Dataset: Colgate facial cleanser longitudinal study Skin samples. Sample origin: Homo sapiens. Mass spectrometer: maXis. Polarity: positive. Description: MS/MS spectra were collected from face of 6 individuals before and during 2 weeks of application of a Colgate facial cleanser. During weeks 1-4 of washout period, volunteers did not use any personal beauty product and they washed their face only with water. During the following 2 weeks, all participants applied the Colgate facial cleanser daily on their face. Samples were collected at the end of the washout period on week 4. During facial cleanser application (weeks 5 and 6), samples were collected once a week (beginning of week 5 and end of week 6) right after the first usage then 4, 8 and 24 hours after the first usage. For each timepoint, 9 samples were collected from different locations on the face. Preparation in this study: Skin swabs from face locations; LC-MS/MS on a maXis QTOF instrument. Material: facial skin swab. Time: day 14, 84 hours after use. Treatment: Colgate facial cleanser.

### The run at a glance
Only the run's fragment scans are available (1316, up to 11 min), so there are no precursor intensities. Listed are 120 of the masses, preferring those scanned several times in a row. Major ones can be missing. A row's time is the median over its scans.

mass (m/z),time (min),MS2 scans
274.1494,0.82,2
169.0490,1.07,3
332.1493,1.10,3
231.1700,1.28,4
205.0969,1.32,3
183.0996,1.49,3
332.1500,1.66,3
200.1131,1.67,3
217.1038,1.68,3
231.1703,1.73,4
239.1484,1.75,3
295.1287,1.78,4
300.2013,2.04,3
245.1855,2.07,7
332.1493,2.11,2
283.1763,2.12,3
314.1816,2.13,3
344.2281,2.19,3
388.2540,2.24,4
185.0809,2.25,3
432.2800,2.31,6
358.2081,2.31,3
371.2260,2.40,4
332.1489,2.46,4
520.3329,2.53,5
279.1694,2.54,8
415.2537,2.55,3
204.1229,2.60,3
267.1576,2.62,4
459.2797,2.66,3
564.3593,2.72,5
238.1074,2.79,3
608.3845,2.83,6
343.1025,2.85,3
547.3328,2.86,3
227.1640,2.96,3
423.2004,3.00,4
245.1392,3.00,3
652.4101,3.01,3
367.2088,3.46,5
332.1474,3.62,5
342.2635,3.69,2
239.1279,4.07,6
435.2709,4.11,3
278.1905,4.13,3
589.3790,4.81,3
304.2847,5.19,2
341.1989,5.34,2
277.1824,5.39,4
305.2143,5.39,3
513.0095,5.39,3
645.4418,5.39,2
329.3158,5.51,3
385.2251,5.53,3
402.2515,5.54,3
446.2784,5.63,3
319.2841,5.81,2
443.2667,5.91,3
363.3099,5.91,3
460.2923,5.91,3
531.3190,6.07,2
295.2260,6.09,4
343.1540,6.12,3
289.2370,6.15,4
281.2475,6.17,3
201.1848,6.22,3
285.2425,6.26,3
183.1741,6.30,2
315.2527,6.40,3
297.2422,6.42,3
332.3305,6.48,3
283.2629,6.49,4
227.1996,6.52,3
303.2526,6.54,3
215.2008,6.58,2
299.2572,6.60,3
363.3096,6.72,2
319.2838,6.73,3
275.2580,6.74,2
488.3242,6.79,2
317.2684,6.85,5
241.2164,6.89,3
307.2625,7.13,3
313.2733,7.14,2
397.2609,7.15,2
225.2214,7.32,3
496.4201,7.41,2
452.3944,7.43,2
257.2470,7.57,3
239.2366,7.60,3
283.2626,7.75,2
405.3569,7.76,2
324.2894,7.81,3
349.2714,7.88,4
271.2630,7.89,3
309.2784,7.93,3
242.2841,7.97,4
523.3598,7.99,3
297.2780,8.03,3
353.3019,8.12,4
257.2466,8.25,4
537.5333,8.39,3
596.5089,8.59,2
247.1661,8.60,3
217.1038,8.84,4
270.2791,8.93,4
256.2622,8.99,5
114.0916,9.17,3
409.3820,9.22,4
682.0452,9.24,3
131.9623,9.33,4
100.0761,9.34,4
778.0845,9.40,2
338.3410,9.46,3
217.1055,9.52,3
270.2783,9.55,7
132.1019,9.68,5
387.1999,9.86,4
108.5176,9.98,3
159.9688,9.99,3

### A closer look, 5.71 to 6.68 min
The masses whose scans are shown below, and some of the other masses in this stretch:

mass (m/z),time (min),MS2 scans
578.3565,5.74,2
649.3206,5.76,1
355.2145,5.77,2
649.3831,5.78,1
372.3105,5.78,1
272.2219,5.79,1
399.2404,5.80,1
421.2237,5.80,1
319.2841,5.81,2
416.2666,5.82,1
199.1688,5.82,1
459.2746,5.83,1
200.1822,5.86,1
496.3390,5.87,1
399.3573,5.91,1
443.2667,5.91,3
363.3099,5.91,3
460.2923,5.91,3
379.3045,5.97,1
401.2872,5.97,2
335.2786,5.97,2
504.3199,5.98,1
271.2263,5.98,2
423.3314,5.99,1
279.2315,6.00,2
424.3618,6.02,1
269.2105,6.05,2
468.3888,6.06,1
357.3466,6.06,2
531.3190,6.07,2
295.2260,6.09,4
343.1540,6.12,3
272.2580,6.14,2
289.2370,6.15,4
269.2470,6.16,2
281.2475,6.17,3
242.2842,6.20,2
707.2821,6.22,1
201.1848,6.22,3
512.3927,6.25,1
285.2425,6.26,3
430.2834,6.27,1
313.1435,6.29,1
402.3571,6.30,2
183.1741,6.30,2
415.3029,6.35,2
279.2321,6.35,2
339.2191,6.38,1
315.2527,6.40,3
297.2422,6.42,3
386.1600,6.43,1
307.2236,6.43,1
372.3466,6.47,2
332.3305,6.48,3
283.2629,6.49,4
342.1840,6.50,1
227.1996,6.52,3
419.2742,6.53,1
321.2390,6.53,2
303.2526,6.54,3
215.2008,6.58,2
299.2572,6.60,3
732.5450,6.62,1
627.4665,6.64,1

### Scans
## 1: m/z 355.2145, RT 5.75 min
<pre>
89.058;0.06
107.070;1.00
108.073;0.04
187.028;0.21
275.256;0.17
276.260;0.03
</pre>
Peaks explained: 275.256 C16H35O3+, 187.028 C4H11O6S+, 107.070 C4H11O3+. [M+H]+ of C16H34O6S; probably 2-(2-dodecoxyethoxy)ethyl hydrogen sulfate, CCCCCCCCCCCCOCCOCCOS(=O)(=O)O or a near isomer. Confidence 0.76. Likely class: Organic sulfuric acids and derivatives.

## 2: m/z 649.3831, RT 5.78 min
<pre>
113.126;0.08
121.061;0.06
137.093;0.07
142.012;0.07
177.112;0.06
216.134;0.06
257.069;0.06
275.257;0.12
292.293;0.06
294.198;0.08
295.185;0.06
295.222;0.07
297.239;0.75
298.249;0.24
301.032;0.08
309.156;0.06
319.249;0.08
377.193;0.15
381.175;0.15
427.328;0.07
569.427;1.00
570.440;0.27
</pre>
Mass differences fit SO3 to 569.427. Likely formula C29H60O13S ([M+H]+, ion C29H61O13S+). Confidence 0.80. Likely class: Organic sulfuric acids and derivatives. This scan alone may not settle the call.
Ranked candidates for C29H60O13S [M+H]+:
  0.13 CCCCCCCCCCCOCCOCCOCCOCCOCCOCCOCCOCCOCCOS(=O)(=O)O (in silico)
  0.87 not listed

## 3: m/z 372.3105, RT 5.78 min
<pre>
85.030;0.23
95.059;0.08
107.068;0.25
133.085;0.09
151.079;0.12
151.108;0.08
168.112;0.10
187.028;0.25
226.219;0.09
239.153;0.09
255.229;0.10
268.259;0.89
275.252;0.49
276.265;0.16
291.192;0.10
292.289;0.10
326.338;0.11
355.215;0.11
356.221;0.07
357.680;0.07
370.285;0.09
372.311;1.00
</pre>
Best ion formula, uncertain: C21H42NO4+. This scan alone may not settle the call.

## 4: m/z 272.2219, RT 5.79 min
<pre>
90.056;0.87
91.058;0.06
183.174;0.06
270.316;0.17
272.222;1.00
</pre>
Assigned ions: 183.174 C12H23O+, 90.056 C3H8NO2+. Tentatively N-Dodecanoyl-N-methylglycine, CCCCCCCCCCCC(=O)N(C)CC(=O)O or a related isomer (C15H29NO3, [M+H]+). Confidence 0.66. Likely class: Carboxylic acids and derivatives.

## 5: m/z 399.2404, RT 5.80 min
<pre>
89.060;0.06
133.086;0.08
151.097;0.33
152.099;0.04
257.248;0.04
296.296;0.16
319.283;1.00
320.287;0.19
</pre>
Mass differences fit SO3 to 319.283. Assigned product ions: 319.283 C18H39O4+, 151.097 C6H15O4+. Tentatively 2-[2-(2-dodecoxyethoxy)ethoxy]ethyl hydrogen sulfate, CCCCCCCCCCCCOCCOCCOCCOS(=O)(=O)O or a related isomer (C18H38O7S, [M+H]+). Confidence 0.56. Likely class: Organic sulfuric acids and derivatives.

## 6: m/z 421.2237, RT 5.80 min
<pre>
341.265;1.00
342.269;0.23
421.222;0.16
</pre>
Appears at about the same time as scan 5, and the two masses fit one molecule, C18H38O7S, as [M+H]+ there and [M+Na]+ here. Mass differences fit SO3 to 341.265. [M+Na]+ of C18H38O7S; probably 2-[2-(2-dodecoxyethoxy)ethoxy]ethyl hydrogen sulfate, CCCCCCCCCCCCOCCOCCOCCOS(=O)(=O)O or a near isomer. Confidence 0.73.

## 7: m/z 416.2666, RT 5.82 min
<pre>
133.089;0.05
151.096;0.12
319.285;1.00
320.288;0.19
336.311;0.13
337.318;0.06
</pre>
Appears at about the same time as scan 6, and the two masses fit one molecule, C18H38O7S, as [M+Na]+ there and [M+NH4]+ here. Mass differences fit SO3 to 336.311. Fragment formulas: 319.285 C18H39O4+, 151.096 C6H15O4+. Tentatively 2-[2-(2-dodecoxyethoxy)ethoxy]ethyl hydrogen sulfate, CCCCCCCCCCCCOCCOCCOCCOS(=O)(=O)O or a related isomer (C18H38O7S, [M+NH4]+). Confidence 0.62.

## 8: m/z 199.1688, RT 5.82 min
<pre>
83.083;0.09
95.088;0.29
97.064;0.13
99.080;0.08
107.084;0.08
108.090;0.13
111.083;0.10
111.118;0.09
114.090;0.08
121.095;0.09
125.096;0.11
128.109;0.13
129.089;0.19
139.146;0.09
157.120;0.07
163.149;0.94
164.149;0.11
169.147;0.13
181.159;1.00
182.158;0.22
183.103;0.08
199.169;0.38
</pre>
Mass differences fit H2O to 181.159, 2 H2O to 163.149. Assigned product ions: 181.159 C12H21O+, 163.149 C12H19+, 97.064 C6H9O+. Likely formula C12H22O2 ([M+H]+, ion C12H23O2+). Confidence 0.90. Likely class: Lactones.
Ranked candidates for C12H22O2 [M+H]+:
  0.13 5-Dodecanolide, CCCCCCCC1CCCC(=O)O1
  0.11 gamma-Dodecalactone, CCCCCCCCC1CCC(=O)O1
  0.08 7-Hexyloxepan-2-one, CCCCCCC1CCCCC(=O)O1
  0.05 10-Methylundecan-4-olide, CC(C)CCCCCC1CCC(=O)O1
  0.04 6-hexyl-5-methyloxan-2-one, CCCCCCC1OC(=O)CCC1C
  0.59 not listed

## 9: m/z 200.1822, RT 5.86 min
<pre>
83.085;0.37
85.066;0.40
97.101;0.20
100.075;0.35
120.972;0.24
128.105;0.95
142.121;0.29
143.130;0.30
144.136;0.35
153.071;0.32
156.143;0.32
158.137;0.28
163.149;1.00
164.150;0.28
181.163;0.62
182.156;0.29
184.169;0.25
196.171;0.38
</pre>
Mass differences fit C3H6 to 158.137.

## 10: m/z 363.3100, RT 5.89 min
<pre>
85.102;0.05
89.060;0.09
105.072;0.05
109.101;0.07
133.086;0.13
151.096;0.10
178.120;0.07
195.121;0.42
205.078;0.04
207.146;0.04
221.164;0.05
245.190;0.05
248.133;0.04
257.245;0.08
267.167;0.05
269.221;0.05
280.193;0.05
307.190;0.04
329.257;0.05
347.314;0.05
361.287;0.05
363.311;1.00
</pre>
Assigned ions: 195.121 C8H19O5+, 151.096 C6H15O4+, 109.101 C8H13+, 85.102 C6H13+. Tentatively 3,6,9,12-Tetraoxatetracosan-1-ol, CCCCCCCCCCCCOCCOCCOCCOCCO or a related isomer (C20H42O5, [M+H]+). Confidence 0.57. Likely class: Organooxygen compounds.
Ranked candidates for C20H42O5 [M+H]+:
  0.31 3,6,9,12-Tetraoxatetracosan-1-ol, CCCCCCCCCCCCOCCOCCOCCOCCO
  0.69 not listed

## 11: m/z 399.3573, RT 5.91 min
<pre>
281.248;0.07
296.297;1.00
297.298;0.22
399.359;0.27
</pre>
Fragments: 296.297 C19H38NO+, 281.248 C18H33O2+. [M+H]+ of C23H46N2O3; probably pendecamaine, CCCCCCCCCCCCCCCC(=O)NCCC[N+](C)(C)CC(=O)[O-] or a near isomer. Confidence 0.80. Likely class: Carboxylic acids and derivatives.

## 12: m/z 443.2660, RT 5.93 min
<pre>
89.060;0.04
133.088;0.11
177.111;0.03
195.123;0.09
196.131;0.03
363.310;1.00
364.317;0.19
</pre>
Mass differences fit SO3 to 363.310. Best ion formula, uncertain: C20H43O8S+. This scan alone may not settle the call. Confidence 0.71.
Ranked candidates for C20H42O8S [M+H]+:
  0.24 CCCCCCCCCCCCOCCOCCOCCOCCOS(=O)(=O)O
  0.04 CCCCCCCCCCOCCOCCOCCOCCCCOS(=O)(=O)O
  0.72 not listed

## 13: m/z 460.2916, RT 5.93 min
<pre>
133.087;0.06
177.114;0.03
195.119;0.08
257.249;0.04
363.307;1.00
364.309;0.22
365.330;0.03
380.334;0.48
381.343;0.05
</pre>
Mass differences fit SO3 to 380.334. Best ion formula, uncertain: C20H46NO8S+. This ion alone may not settle the call.

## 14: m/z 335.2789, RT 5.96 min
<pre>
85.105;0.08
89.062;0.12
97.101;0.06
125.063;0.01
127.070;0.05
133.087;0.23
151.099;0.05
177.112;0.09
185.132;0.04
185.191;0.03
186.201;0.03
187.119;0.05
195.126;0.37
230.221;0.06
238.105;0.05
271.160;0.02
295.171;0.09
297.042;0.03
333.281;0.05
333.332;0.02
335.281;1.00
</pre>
Composition C18H39O5+; not identified further. This scan alone may not settle the call.

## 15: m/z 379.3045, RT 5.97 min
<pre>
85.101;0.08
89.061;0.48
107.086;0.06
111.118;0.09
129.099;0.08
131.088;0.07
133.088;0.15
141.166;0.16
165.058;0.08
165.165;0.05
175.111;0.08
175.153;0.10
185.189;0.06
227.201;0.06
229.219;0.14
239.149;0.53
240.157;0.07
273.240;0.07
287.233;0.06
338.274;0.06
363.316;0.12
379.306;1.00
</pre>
Composition C20H43O6+; not identified further. This scan alone may not settle the call.

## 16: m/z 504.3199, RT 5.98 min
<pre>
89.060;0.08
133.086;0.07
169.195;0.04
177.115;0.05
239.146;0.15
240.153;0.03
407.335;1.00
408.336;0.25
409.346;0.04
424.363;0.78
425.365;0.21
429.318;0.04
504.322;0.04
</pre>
Mass differences fit SO3 to 424.363. Fragments: 407.335 C22H47O6+, 239.146 C14H23OS+, 89.060 C4H9O2+. Tentatively C12-alkyl-5-ethoxy-sulfate, CCCCCCCCCCCCOCCOCCOCCOCCOCCOS(=O)(=O)O or a related isomer (C22H46O9S, [M+NH4]+).

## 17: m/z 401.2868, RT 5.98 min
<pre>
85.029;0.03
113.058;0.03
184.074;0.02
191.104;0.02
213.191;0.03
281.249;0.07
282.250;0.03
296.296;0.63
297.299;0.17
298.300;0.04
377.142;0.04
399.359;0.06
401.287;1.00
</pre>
Best ion formula, uncertain: C20H42NaO6+. This ion alone may not settle the call.

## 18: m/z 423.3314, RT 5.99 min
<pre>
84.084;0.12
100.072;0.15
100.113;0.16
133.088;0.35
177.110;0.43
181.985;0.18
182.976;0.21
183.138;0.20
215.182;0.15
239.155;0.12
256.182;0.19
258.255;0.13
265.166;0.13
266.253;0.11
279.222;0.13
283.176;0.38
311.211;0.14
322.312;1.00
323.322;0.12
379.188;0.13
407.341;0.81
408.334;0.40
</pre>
Best ion formula, uncertain: C22H47O7+. This scan alone may not settle the call. Much of the strong signal is not assigned to this ion.

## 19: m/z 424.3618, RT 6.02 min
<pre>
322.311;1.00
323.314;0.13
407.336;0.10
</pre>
Best ion formula, uncertain: C22H50NO6+. This ion alone may not settle the call. Confidence 0.80.

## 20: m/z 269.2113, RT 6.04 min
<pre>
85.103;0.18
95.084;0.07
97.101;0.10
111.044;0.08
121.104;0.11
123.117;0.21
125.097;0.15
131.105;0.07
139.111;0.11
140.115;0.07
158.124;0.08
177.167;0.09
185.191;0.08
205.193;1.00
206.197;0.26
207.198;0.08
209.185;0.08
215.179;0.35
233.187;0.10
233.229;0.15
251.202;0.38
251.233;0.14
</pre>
Mass differences fit H2O to 251.202, 3 H2O to 215.179. Fragments: 251.202 C16H27O2+, 215.179 C16H23+, 125.097 C8H13O+, 123.117 C9H15+. Composition C16H29O3+; not identified further. Much of the strong signal is not assigned to this ion.

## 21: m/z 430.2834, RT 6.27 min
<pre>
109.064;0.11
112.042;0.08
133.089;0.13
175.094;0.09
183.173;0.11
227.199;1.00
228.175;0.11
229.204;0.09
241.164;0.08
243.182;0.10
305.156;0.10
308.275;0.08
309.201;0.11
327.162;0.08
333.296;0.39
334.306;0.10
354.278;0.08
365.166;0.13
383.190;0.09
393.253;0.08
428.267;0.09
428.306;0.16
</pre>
Tentatively 2-[2-(2-tridecoxyethoxy)ethoxy]ethyl hydrogen sulfate, CCCCCCCCCCCCCOCCOCCOCCOS(=O)(=O)O or a related isomer (C19H40O7S, [M+NH4]+). This ion alone may not settle the call. Confidence 0.51.

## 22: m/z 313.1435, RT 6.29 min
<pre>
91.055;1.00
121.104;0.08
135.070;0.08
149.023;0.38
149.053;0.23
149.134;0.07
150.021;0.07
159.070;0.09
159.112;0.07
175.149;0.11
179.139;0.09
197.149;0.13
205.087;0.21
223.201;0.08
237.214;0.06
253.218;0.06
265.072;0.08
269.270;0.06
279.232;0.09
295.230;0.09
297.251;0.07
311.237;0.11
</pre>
Assigned ions: 205.087 C12H13O3+, 149.134 C11H17+, 149.023 C8H5O3+, 91.055 C7H7+. [M+H]+ of C19H20O4: Benzyl butyl phthalate, CCCCOC(=O)c1ccccc1C(=O)OCc1ccccc1, or an isomer much like it. Confidence 0.95. Likely class: Benzene and substituted derivatives.
Ranked candidates for C19H20O4 [M+H]+:
  0.47 Benzyl butyl phthalate, CCCCOC(=O)c1ccccc1C(=O)OCc1ccccc1
  0.53 not listed

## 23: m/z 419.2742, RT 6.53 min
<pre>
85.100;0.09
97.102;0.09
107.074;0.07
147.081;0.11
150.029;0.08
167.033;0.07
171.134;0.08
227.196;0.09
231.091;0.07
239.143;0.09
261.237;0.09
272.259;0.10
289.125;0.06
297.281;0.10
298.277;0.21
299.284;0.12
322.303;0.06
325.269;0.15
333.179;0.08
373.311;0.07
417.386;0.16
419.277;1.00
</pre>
Low-mass fragments fit 97.102 C7H13+, 85.100 C6H13+.

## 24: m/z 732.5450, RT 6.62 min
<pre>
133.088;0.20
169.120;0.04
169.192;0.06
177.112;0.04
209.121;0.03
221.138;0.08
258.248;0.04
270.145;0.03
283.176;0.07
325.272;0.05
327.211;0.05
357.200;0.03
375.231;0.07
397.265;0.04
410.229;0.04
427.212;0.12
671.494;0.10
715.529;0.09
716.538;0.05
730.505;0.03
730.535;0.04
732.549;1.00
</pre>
Fragments: 671.494 C34H71O12+, 375.231 C26H31O2+, 283.176 C12H27O7+, 221.138 C10H21O5+. Best ion formula, uncertain: C36H78NO13+. Confidence 0.74.

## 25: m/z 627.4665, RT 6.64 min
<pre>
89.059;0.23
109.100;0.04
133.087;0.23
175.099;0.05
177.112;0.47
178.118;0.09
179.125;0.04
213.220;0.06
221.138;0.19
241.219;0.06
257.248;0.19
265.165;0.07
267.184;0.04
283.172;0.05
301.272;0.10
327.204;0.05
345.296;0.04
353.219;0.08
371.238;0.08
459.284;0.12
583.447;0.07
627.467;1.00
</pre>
Peaks explained: 177.112 C8H17O4+, 133.087 C6H13O3+. Likely formula C32H66O11 ([M+H]+, ion C32H67O11+). Confidence 0.90. Likely class: Organooxygen compounds.
Ranked candidates for C32H66O11 [M+H]+:
  0.46 CCCCCCCCCCCCOCCOCCOCCOCCOCCOCCOCCOCCOCCOCCO
  0.54 not listed

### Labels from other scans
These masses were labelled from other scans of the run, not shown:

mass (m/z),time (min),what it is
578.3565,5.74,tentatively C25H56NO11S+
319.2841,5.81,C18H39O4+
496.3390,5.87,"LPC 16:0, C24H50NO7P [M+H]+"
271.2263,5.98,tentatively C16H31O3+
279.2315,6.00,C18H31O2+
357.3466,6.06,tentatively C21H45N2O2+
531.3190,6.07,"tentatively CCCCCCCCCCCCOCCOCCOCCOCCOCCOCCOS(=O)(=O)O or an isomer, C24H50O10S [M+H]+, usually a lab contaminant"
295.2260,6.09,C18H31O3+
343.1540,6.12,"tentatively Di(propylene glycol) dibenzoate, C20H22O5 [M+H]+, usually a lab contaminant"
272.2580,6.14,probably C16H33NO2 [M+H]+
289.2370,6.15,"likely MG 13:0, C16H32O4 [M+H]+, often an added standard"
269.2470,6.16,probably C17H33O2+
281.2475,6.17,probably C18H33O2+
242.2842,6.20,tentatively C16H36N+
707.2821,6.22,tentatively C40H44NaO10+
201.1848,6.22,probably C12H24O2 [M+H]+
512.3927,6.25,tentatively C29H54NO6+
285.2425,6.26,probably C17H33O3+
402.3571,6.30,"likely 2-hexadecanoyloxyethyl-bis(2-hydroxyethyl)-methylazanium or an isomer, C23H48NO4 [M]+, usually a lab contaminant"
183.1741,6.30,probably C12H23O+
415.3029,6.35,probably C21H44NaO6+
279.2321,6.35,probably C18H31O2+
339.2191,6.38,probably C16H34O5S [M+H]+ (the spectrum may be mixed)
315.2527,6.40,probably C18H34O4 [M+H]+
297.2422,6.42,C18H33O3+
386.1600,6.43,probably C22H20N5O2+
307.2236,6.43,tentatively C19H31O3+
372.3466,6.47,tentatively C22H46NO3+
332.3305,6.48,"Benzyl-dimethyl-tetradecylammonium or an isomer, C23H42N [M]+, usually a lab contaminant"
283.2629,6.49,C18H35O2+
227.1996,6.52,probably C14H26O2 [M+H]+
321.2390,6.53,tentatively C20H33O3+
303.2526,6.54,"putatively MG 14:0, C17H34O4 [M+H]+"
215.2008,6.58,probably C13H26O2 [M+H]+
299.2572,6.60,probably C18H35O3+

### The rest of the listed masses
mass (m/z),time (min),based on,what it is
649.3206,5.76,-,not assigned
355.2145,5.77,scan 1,"likely 2-(2-dodecoxyethoxy)ethyl hydrogen sulfate or an isomer, C16H34O6S [M+H]+, usually a lab contaminant"
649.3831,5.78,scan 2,probably C29H60O13S [M+H]+
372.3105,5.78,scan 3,tentatively C21H42NO4+
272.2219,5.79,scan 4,"tentatively N-Dodecanoyl-N-methylglycine or an isomer, C15H29NO3 [M+H]+, usually a lab contaminant"
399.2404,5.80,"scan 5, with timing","probably [M+H]+ of the molecule that gives 421.2237 (C18H38O7S), usually a lab contaminant"
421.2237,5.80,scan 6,"likely 2-[2-(2-dodecoxyethoxy)ethoxy]ethyl hydrogen sulfate or an isomer, C18H38O7S [M+Na]+, usually a lab contaminant"
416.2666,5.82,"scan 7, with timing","probably [M+NH4]+ of the molecule that gives 421.2237 (C18H38O7S), usually a lab contaminant"
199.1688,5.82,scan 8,probably C12H22O2 [M+H]+
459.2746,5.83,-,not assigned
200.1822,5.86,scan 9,not assigned
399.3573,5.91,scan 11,"likely pendecamaine or an isomer, C23H46N2O3 [M+H]+, usually a lab contaminant"
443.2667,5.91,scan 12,tentatively C20H43O8S+
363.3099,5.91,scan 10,"tentatively 3,6,9,12-Tetraoxatetracosan-1-ol or an isomer, C20H42O5 [M+H]+, usually a lab contaminant"
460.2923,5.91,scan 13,tentatively C20H46NO8S+
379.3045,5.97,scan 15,probably C20H43O6+
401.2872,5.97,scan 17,tentatively C20H42NaO6+
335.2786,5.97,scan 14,probably C18H39O5+
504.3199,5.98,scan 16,"tentatively C12-alkyl-5-ethoxy-sulfate or an isomer, C22H46O9S [M+NH4]+, usually a lab contaminant"
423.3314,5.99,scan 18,tentatively C22H47O7+ (the spectrum may be mixed)
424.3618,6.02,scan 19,tentatively C22H50NO6+
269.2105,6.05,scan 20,probably C16H29O3+ (the spectrum may be mixed)
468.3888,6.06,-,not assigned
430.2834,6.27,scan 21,"tentatively 2-[2-(2-tridecoxyethoxy)ethoxy]ethyl hydrogen sulfate or an isomer, C19H40O7S [M+NH4]+, usually a lab contaminant"
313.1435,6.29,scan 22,"Benzyl butyl phthalate or an isomer, C19H20O4 [M+H]+, usually a lab contaminant"
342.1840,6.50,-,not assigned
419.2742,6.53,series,"likely a PEG-type polymer or detergent, in a series 44.026 Da apart in neutral mass"
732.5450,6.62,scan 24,tentatively C36H78NO13+
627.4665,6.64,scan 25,probably C32H66O11 [M+H]+

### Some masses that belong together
- At 5.80 min, 3 masses probably come from one molecule, likely 2-[2-(2-dodecoxyethoxy)ethoxy]ethyl hydrogen sulfate or an isomer (C18H38O7S), usually a lab contaminant: 421.2237 [M+Na]+, 399.2404 [M+H]+ and 416.2666 [M+NH4]+.